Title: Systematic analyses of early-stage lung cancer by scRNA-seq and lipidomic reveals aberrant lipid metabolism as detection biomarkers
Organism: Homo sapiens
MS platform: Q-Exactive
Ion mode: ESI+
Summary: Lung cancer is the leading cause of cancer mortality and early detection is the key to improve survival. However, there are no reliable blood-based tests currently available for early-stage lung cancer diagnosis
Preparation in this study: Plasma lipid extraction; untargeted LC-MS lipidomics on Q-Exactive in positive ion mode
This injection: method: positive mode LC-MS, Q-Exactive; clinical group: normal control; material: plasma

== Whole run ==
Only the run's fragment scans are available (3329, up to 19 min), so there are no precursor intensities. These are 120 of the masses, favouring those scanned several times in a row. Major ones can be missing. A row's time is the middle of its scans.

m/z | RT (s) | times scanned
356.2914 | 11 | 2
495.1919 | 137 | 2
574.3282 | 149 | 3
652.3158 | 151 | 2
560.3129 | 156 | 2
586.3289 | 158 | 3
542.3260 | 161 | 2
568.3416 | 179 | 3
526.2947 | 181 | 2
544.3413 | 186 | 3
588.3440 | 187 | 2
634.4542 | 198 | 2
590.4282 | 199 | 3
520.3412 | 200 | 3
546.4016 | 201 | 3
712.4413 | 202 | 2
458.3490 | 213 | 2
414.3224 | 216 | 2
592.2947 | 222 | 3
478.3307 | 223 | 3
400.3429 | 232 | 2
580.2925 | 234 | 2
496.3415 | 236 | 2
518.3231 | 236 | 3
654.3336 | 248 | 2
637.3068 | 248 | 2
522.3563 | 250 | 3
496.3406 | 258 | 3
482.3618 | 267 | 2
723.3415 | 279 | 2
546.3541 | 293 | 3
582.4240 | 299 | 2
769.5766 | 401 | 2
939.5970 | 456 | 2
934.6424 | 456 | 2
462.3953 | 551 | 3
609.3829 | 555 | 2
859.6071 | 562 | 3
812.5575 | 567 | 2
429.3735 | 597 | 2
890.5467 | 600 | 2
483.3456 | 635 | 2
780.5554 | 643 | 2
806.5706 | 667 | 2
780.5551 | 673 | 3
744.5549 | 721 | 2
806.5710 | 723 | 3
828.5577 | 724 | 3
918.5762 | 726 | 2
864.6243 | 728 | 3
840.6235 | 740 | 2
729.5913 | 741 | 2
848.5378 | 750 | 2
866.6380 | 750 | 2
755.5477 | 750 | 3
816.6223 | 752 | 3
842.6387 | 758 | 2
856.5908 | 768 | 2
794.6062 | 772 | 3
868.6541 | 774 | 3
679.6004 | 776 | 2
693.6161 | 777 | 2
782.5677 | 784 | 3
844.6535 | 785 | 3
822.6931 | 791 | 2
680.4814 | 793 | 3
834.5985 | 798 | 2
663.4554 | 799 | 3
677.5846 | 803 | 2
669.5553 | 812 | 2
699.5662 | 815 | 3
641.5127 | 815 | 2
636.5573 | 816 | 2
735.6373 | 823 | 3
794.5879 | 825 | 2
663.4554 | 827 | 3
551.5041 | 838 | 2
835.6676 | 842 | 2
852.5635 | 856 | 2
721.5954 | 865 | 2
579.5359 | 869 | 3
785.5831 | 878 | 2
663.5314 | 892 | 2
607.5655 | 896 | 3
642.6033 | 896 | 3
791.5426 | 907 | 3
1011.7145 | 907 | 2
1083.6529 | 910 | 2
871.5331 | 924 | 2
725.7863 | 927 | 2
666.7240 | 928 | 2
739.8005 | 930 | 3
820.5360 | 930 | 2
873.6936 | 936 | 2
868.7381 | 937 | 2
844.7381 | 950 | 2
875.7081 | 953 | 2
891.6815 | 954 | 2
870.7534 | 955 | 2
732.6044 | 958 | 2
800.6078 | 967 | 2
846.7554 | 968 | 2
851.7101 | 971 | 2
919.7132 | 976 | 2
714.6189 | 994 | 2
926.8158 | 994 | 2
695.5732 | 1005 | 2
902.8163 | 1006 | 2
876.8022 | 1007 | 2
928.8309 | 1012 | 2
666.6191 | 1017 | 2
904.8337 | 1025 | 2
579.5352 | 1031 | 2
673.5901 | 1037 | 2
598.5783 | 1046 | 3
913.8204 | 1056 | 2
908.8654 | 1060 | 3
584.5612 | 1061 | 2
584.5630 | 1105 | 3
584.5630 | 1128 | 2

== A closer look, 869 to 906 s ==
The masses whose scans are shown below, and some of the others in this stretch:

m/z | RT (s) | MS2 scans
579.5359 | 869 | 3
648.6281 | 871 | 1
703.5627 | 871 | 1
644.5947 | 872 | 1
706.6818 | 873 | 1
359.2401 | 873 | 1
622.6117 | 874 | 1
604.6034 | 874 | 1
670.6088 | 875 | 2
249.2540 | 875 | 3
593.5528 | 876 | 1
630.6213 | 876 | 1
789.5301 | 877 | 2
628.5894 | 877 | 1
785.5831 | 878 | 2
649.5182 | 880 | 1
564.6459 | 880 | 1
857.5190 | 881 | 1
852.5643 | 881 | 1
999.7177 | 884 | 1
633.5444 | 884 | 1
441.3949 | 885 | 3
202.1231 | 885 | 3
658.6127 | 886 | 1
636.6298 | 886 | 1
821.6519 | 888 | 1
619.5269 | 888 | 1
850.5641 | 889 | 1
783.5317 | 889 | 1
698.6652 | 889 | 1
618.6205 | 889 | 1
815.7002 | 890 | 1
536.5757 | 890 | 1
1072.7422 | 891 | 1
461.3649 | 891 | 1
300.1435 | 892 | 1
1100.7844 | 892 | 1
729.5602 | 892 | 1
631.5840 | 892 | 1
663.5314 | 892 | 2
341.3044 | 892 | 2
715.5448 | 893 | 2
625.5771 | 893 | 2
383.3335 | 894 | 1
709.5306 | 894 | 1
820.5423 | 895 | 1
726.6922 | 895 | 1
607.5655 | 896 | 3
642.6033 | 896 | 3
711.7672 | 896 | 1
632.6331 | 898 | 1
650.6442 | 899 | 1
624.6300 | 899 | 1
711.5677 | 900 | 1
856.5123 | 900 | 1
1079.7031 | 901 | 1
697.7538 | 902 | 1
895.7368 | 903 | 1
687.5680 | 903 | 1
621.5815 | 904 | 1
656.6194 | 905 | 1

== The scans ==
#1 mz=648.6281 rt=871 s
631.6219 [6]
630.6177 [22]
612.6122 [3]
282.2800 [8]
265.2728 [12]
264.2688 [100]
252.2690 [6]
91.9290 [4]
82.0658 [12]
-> ceramide; Cer 18:1;O2/24:1; C42H81NO3; [M+H]+.

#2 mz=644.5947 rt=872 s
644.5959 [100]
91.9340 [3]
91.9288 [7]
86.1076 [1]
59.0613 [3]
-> Tentative composition C40H79NNaO3+. This ion alone may not settle the call.

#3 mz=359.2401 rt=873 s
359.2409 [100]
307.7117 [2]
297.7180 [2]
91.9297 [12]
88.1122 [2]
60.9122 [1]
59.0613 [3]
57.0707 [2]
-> The ion is C17H36NaO6+. This ion alone may not settle the call.

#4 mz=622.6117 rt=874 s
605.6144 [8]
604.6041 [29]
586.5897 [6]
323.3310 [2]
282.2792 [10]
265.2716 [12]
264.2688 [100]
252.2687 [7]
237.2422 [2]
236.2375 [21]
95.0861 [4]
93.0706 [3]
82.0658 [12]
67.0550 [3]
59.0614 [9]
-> Fragments are those of a ceramide. Mass fits Cer 18:1;O2/22:0, C40H79NO3, as [M+H]+.

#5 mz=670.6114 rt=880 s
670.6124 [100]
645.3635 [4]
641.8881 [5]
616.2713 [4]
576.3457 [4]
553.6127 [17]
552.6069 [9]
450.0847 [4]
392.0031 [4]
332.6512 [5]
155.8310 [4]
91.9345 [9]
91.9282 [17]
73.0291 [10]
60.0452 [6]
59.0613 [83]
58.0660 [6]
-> Elutes with scan 1, and the two masses fit one molecule, C42H81NO3, as [M+H]+ there and [M+Na]+ here. So this ion is probably C42H81NNaO3+.

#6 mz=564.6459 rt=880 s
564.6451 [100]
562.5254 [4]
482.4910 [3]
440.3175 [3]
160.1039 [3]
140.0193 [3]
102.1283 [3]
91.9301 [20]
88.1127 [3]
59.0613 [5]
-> Fragments with one fitting formula: 102.1283 C6H16N+, 88.1127 C5H14N+, 59.0613 C2H7N2+. No formula scored well. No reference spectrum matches.

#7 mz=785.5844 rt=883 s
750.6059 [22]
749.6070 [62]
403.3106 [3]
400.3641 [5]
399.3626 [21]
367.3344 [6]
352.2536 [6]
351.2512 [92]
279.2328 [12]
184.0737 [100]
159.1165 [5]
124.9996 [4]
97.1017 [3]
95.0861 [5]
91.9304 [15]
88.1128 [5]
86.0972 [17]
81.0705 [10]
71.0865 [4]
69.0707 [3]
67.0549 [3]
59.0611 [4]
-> Neutral losses: HCl to 749.6070. Fragments with one fitting formula: 95.0861 C7H11+, 88.1128 C5H14N+, 86.0972 C5H12N+, 81.0705 C6H9+. No formula scored well. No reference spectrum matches.

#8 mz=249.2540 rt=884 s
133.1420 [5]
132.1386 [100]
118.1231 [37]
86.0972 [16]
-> Fragments with one fitting formula: 132.1386 C7H18NO+, 118.1231 C6H16NO+. No formula scored well. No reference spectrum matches.

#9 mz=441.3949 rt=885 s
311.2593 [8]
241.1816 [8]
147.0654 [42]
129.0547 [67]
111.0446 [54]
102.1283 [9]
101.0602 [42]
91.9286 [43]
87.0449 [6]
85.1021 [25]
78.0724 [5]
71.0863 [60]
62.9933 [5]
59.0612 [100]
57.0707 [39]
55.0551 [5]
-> C27H53O4+; most likely C27H52O4 as [M+H]+. No structure assigned. Confidence 0.89.
Chance of each structure for C27H52O4 [M+H]+:
CCCCCCCCCCCCCOC(=O)CCCCC(=O)OCCCCCCCC (in silico) 0.14
none of these 0.86

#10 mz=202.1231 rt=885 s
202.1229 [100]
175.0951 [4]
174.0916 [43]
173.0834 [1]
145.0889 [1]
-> Neutral losses: C2H4 to 174.0916. Tentatively 6-ethoxy-2,4-dimethylquinoline, CCOc1ccc2nc(C)cc(C)c2c1 (C13H15NO, [M+H]+). Confidence 0.67.
Chance of each structure for C13H15NO [M+H]+:
6-ethoxy-2,4-dimethylquinoline, CCOc1ccc2nc(C)cc(C)c2c1 0.67
none of these 0.33

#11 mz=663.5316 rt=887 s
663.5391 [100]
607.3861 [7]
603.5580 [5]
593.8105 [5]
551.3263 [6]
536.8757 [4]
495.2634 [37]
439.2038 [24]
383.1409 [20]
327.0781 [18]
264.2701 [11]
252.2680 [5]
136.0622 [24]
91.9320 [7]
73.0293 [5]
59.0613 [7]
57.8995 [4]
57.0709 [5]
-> The ion is C39H76KO5+. This ion alone may not settle the call.

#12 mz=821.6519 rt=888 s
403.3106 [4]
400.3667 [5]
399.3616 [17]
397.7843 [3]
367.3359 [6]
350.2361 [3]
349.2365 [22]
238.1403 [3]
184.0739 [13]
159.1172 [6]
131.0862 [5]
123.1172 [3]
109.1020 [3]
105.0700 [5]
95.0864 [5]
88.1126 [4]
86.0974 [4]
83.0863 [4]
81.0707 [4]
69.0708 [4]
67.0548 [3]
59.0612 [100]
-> Fragments with one fitting formula: 159.1172 C12H15+, 95.0864 C7H11+, 59.0612 C2H7N2+. No formula scored well. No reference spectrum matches.

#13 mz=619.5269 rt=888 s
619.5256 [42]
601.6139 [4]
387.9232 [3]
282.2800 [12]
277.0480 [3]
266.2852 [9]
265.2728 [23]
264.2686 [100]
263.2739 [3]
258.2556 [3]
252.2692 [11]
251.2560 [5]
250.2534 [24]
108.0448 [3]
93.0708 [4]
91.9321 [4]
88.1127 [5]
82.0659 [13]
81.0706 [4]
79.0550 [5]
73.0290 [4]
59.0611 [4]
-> Tentative composition C37H72NaO5+. This ion alone may not settle the call. Much of the strong signal is not assigned to this ion.

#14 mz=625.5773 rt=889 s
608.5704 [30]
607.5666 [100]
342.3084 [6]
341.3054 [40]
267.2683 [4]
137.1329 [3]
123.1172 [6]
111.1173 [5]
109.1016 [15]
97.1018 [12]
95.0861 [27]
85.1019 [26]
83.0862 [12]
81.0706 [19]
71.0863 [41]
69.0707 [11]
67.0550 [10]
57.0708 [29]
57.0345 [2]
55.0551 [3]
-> Tentative: DG 18:0_18:0 (C39H76O5, [M+H]+).

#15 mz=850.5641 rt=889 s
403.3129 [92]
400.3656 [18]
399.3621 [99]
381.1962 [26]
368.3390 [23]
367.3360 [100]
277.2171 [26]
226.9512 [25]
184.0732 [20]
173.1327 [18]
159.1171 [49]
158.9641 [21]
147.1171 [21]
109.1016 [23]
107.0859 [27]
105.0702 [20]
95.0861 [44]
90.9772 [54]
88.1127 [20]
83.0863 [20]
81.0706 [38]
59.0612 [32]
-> Fragments with one fitting formula: 159.1171 C12H15+, 107.0859 C8H11+, 95.0861 C7H11+, 81.0706 C6H9+, 59.0612 C2H7N2+. No formula scored well. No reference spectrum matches.

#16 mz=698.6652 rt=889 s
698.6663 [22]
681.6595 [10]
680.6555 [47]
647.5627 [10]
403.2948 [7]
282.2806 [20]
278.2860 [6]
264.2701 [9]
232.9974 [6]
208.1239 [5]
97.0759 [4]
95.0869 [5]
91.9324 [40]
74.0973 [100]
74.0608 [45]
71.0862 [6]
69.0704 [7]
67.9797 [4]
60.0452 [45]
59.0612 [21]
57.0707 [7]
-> C43H88NO5+; most likely C43H87NO5 as [M+H]+. No structure assigned. Confidence 0.91.

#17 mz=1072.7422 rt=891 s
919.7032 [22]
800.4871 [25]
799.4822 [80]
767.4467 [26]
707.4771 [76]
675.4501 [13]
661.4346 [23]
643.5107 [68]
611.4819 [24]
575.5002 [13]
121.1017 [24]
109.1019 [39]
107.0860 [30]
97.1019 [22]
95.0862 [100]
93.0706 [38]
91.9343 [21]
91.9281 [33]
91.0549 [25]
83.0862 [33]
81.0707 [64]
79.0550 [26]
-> Fragments with one fitting formula: 109.1019 C8H13+, 95.0862 C7H11+, 93.0706 C7H9+, 83.0862 C6H11+, 81.0707 C6H9+. No formula scored well. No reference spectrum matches.

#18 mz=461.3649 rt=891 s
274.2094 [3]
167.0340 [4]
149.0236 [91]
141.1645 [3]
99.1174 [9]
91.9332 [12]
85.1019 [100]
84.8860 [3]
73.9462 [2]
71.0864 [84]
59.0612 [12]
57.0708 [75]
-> Tentatively CC(C)CCCCCCCCOC(=O)c1ccccc1C(=O)OCCCCCCCC(C)C or a related isomer (C29H48O4, [M+H]+). Confidence 0.51.
Chance of each structure for C29H48O4 [M+H]+:
CC(C)CCCCCCCCOC(=O)c1ccccc1C(=O)OCCCCCCCC(C)C 0.11
1-O-decyl 2-O-undecyl benzene-1,2-dicarboxylate, CCCCCCCCCCCOC(=O)c1ccccc1C(=O)OCCCCCCCCCC 0.08
CC(C)CCCCCCCCCCOC(=O)c1ccccc1C(=O)OCCCCCC(C)C 0.05
1-O-decyl 2-O-(9-methyldecyl) benzene-1,2-dicarboxylate, CCCCCCCCCCOC(=O)c1ccccc1C(=O)OCCCCCCCCC(C)C 0.04
2-O-(8-methylnonyl) 1-O-undecyl benzene-1,2-dicarboxylate, CCCCCCCCCCCOC(=O)c1ccccc1C(=O)OCCCCCCCC(C)C 0.03
none of these 0.69

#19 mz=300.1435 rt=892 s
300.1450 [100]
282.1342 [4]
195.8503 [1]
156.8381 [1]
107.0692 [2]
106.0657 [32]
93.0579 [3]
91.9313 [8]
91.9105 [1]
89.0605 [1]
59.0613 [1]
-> Neutral losses: H2O to 282.1342. Fragments with one fitting formula: 106.0657 C7H8N+. Candidate ion formulas, none certain: C14H22NO6+ 0.81. If right, neutral C14H21NO6, [M+H]+. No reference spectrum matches.

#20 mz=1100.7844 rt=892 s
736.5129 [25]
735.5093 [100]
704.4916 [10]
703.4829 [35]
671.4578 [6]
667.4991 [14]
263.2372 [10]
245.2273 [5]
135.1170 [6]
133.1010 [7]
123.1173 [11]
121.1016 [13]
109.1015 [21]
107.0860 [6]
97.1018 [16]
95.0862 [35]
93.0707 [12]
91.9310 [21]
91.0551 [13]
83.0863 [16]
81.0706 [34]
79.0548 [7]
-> Fragments with one fitting formula: 109.1015 C8H13+, 97.1018 C7H13+, 95.0862 C7H11+, 83.0863 C6H11+, 81.0706 C6H9+. No formula scored well. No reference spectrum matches.

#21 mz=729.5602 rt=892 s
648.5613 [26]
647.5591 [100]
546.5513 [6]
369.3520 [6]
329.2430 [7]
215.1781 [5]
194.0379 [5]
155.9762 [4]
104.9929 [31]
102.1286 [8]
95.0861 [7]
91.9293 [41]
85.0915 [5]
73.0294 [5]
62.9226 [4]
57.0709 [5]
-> Fragments with one fitting formula: 102.1286 C6H16N+, 95.0861 C7H11+. No formula scored well. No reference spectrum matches.

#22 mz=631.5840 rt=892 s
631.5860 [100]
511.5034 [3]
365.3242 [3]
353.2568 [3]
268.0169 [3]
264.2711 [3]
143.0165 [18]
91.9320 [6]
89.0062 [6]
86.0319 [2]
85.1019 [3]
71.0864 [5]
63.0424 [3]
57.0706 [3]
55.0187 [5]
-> Fragments with one fitting formula: 85.1019 C6H13+, 71.0864 C5H11+, 57.0706 C4H9+, 55.0187 C3H3O+. No formula scored well. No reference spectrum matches.

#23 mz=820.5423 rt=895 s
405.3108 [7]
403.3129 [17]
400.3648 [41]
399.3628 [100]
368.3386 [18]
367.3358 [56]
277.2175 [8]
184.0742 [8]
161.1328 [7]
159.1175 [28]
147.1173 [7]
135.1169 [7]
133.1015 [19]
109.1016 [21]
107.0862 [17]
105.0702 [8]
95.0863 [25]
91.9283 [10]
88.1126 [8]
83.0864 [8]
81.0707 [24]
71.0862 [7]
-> Fragments with one fitting formula: 159.1175 C12H15+, 133.1015 C10H13+, 109.1016 C8H13+, 95.0863 C7H11+, 81.0707 C6H9+. No formula scored well. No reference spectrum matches.

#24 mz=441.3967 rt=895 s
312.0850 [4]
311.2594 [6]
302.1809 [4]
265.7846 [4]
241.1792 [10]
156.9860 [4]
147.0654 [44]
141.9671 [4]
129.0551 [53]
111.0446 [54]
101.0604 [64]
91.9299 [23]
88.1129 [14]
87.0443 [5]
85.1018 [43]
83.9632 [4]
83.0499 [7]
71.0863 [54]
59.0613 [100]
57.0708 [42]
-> C27H53O4+; most likely C27H52O4 as [M+H]+. No structure assigned. Confidence 0.90. Class: Fatty Acyls.
Chance of each structure for C27H52O4 [M+H]+:
CCCCCCCCCCCCCOC(=O)CCCCC(=O)OCCCCCCCC (in silico) 0.14
none of these 0.86

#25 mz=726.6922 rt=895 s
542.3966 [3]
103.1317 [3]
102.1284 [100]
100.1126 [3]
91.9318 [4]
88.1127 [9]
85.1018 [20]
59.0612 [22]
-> Fragments with one fitting formula: 102.1284 C6H16N+, 88.1127 C5H14N+, 85.1018 C6H13+, 59.0612 C2H7N2+. Candidate ion formulas, none certain: C47H88N3O2+ 0.15. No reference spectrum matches.

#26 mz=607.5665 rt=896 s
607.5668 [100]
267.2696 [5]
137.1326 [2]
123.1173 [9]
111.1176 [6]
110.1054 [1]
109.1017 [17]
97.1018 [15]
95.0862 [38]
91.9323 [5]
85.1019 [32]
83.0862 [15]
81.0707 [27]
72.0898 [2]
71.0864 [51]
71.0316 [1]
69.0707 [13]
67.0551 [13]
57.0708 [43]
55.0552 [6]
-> Elutes with scan 14, and together they fit one molecule, C39H76O5, as [M+H]+ there and [M+H-H2O]+ here. So this ion is probably C39H75O4+.

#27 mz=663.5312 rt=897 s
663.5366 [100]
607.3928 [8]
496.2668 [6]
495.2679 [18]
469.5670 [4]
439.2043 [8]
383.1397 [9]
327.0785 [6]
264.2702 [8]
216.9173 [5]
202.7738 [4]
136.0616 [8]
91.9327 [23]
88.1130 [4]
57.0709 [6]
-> Comes out with scan 14, and together they fit one molecule, C39H76O5, as [M+H]+ there and [M+K]+ here. Going by this scan only: Fragments with one fitting formula: 88.1130 C5H14N+, 57.0709 C4H9+. No formula scored well. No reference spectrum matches.

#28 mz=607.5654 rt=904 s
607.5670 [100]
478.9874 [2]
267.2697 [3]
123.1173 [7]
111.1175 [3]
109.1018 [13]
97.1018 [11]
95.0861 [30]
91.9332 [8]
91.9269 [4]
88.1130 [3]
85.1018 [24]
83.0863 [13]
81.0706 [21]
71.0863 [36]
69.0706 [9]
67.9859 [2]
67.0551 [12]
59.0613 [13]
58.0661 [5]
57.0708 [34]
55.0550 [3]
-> This mass peaks at the same time as that of scan 14, and the two masses fit one molecule, C39H76O5, as [M+H]+ there and [M+H-H2O]+ here. So this ion is probably C39H75O4+.

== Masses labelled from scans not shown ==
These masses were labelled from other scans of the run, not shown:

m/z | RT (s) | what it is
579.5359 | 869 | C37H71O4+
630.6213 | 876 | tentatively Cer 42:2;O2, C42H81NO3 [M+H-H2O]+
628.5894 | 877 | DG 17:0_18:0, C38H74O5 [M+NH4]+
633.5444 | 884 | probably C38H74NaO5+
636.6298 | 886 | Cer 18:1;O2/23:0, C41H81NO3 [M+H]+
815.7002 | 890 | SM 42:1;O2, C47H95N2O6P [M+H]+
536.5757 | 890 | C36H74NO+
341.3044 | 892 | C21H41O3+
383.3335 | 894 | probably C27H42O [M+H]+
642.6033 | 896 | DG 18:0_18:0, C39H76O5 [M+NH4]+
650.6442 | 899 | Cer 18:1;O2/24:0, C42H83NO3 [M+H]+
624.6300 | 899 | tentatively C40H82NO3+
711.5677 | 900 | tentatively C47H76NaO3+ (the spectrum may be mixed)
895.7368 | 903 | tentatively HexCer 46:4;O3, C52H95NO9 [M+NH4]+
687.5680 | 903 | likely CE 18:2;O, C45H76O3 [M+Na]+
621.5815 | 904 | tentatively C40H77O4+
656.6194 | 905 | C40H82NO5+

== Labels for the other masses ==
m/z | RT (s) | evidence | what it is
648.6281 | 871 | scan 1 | Cer 18:1;O2/24:1, C42H81NO3 [M+H]+
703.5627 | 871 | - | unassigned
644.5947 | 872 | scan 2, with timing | probably [M+Na]+ of the molecule that gives 622.6117 (Cer 18:1;O2/22:0)
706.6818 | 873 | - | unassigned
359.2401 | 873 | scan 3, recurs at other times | probably C17H36NaO6+ (perhaps background, or a peak's tail)
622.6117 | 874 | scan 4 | Cer 18:1;O2/22:0, C40H79NO3 [M+H]+
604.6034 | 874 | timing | probably [M+H-H2O]+ of the molecule that gives 622.6117 (Cer 18:1;O2/22:0)
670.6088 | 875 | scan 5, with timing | probably [M+Na]+ of the molecule that gives 648.6281 (Cer 18:1;O2/24:1)
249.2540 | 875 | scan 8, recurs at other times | unassigned (perhaps background, or a peak's tail)
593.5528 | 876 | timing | probably [M+H-H2O]+ of the molecule that gives 628.5894 (DG 17:0_18:0)
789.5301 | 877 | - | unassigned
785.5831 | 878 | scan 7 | unassigned
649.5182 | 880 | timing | probably [M+K]+ of the molecule that gives 628.5894 (DG 17:0_18:0)
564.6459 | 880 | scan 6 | unassigned
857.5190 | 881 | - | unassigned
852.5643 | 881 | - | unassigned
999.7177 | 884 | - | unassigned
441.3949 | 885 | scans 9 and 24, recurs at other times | probably C27H52O4 [M+H]+ (perhaps background, or a peak's tail)
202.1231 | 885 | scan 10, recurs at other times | tentatively 6-ethoxy-2,4-dimethylquinoline, C13H15NO [M+H]+ (perhaps background, or a peak's tail)
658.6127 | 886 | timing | probably [M+Na]+ of the molecule that gives 636.6298 (Cer 18:1;O2/23:0)
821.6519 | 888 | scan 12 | unassigned
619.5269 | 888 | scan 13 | tentatively C37H72NaO5+ (the spectrum may be mixed)
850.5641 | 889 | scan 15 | unassigned
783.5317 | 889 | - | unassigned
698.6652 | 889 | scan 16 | probably C43H87NO5 [M+H]+
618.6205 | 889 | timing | probably [M+H-H2O]+ of the molecule that gives 636.6298 (Cer 18:1;O2/23:0)
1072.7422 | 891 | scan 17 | unassigned
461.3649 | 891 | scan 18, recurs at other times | tentatively CC(C)CCCCCCCCOC(=O)c1ccccc1C(=O)OCCCCCCCC(C)C or an isomer, C29H48O4 [M+H]+, usually a lab contaminant (perhaps background, or a peak's tail)
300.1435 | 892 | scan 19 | unassigned
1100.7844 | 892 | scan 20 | unassigned
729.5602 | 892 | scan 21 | unassigned
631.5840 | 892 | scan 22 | unassigned
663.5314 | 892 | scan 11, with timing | probably [M+K]+ of the molecule that gives 642.6033 (DG 18:0_18:0)
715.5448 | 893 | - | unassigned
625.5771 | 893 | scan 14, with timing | probably [M+H]+ of the molecule that gives 642.6033 (DG 18:0_18:0)
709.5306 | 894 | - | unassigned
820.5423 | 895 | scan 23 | unassigned
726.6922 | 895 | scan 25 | unassigned
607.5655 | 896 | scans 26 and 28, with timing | probably [M+H-H2O]+ of the molecule that gives 642.6033 (DG 18:0_18:0)
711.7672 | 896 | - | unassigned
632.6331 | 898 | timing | probably [M+H-H2O]+ of the molecule that gives 650.6442 (Cer 18:1;O2/24:0)
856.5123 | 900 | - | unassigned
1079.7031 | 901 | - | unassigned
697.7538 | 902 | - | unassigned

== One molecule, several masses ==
- At 871 s, 2 masses probably come from one molecule, Cer 18:1;O2/24:1 (C42H81NO3): 648.6281 [M+H]+ and 670.6088 [M+Na]+.
- At 874 s, 3 masses probably come from one molecule, Cer 18:1;O2/22:0 (C40H79NO3): 622.6117 [M+H]+, 644.5947 [M+Na]+ and 604.6034 [M+H-H2O]+.
- At 877 s, 3 masses probably come from one molecule, DG 17:0_18:0 (C38H74O5): 628.5894 [M+NH4]+, 649.5182 [M+K]+ and 593.5528 [M+H-H2O]+.
- At 886 s, 3 masses probably come from one molecule, Cer 18:1;O2/23:0 (C41H81NO3): 636.6298 [M+H]+, 658.6127 [M+Na]+ and 618.6205 [M+H-H2O]+.
- At 896 s, 4 masses probably come from one molecule, DG 18:0_18:0 (C39H76O5): 642.6033 [M+NH4]+, 625.5771 [M+H]+, 663.5314 [M+K]+ and 607.5655 [M+H-H2O]+.
- At 899 s, 2 masses probably come from one molecule, Cer 18:1;O2/24:0 (C42H83NO3): 650.6442 [M+H]+ and 632.6331 [M+H-H2O]+.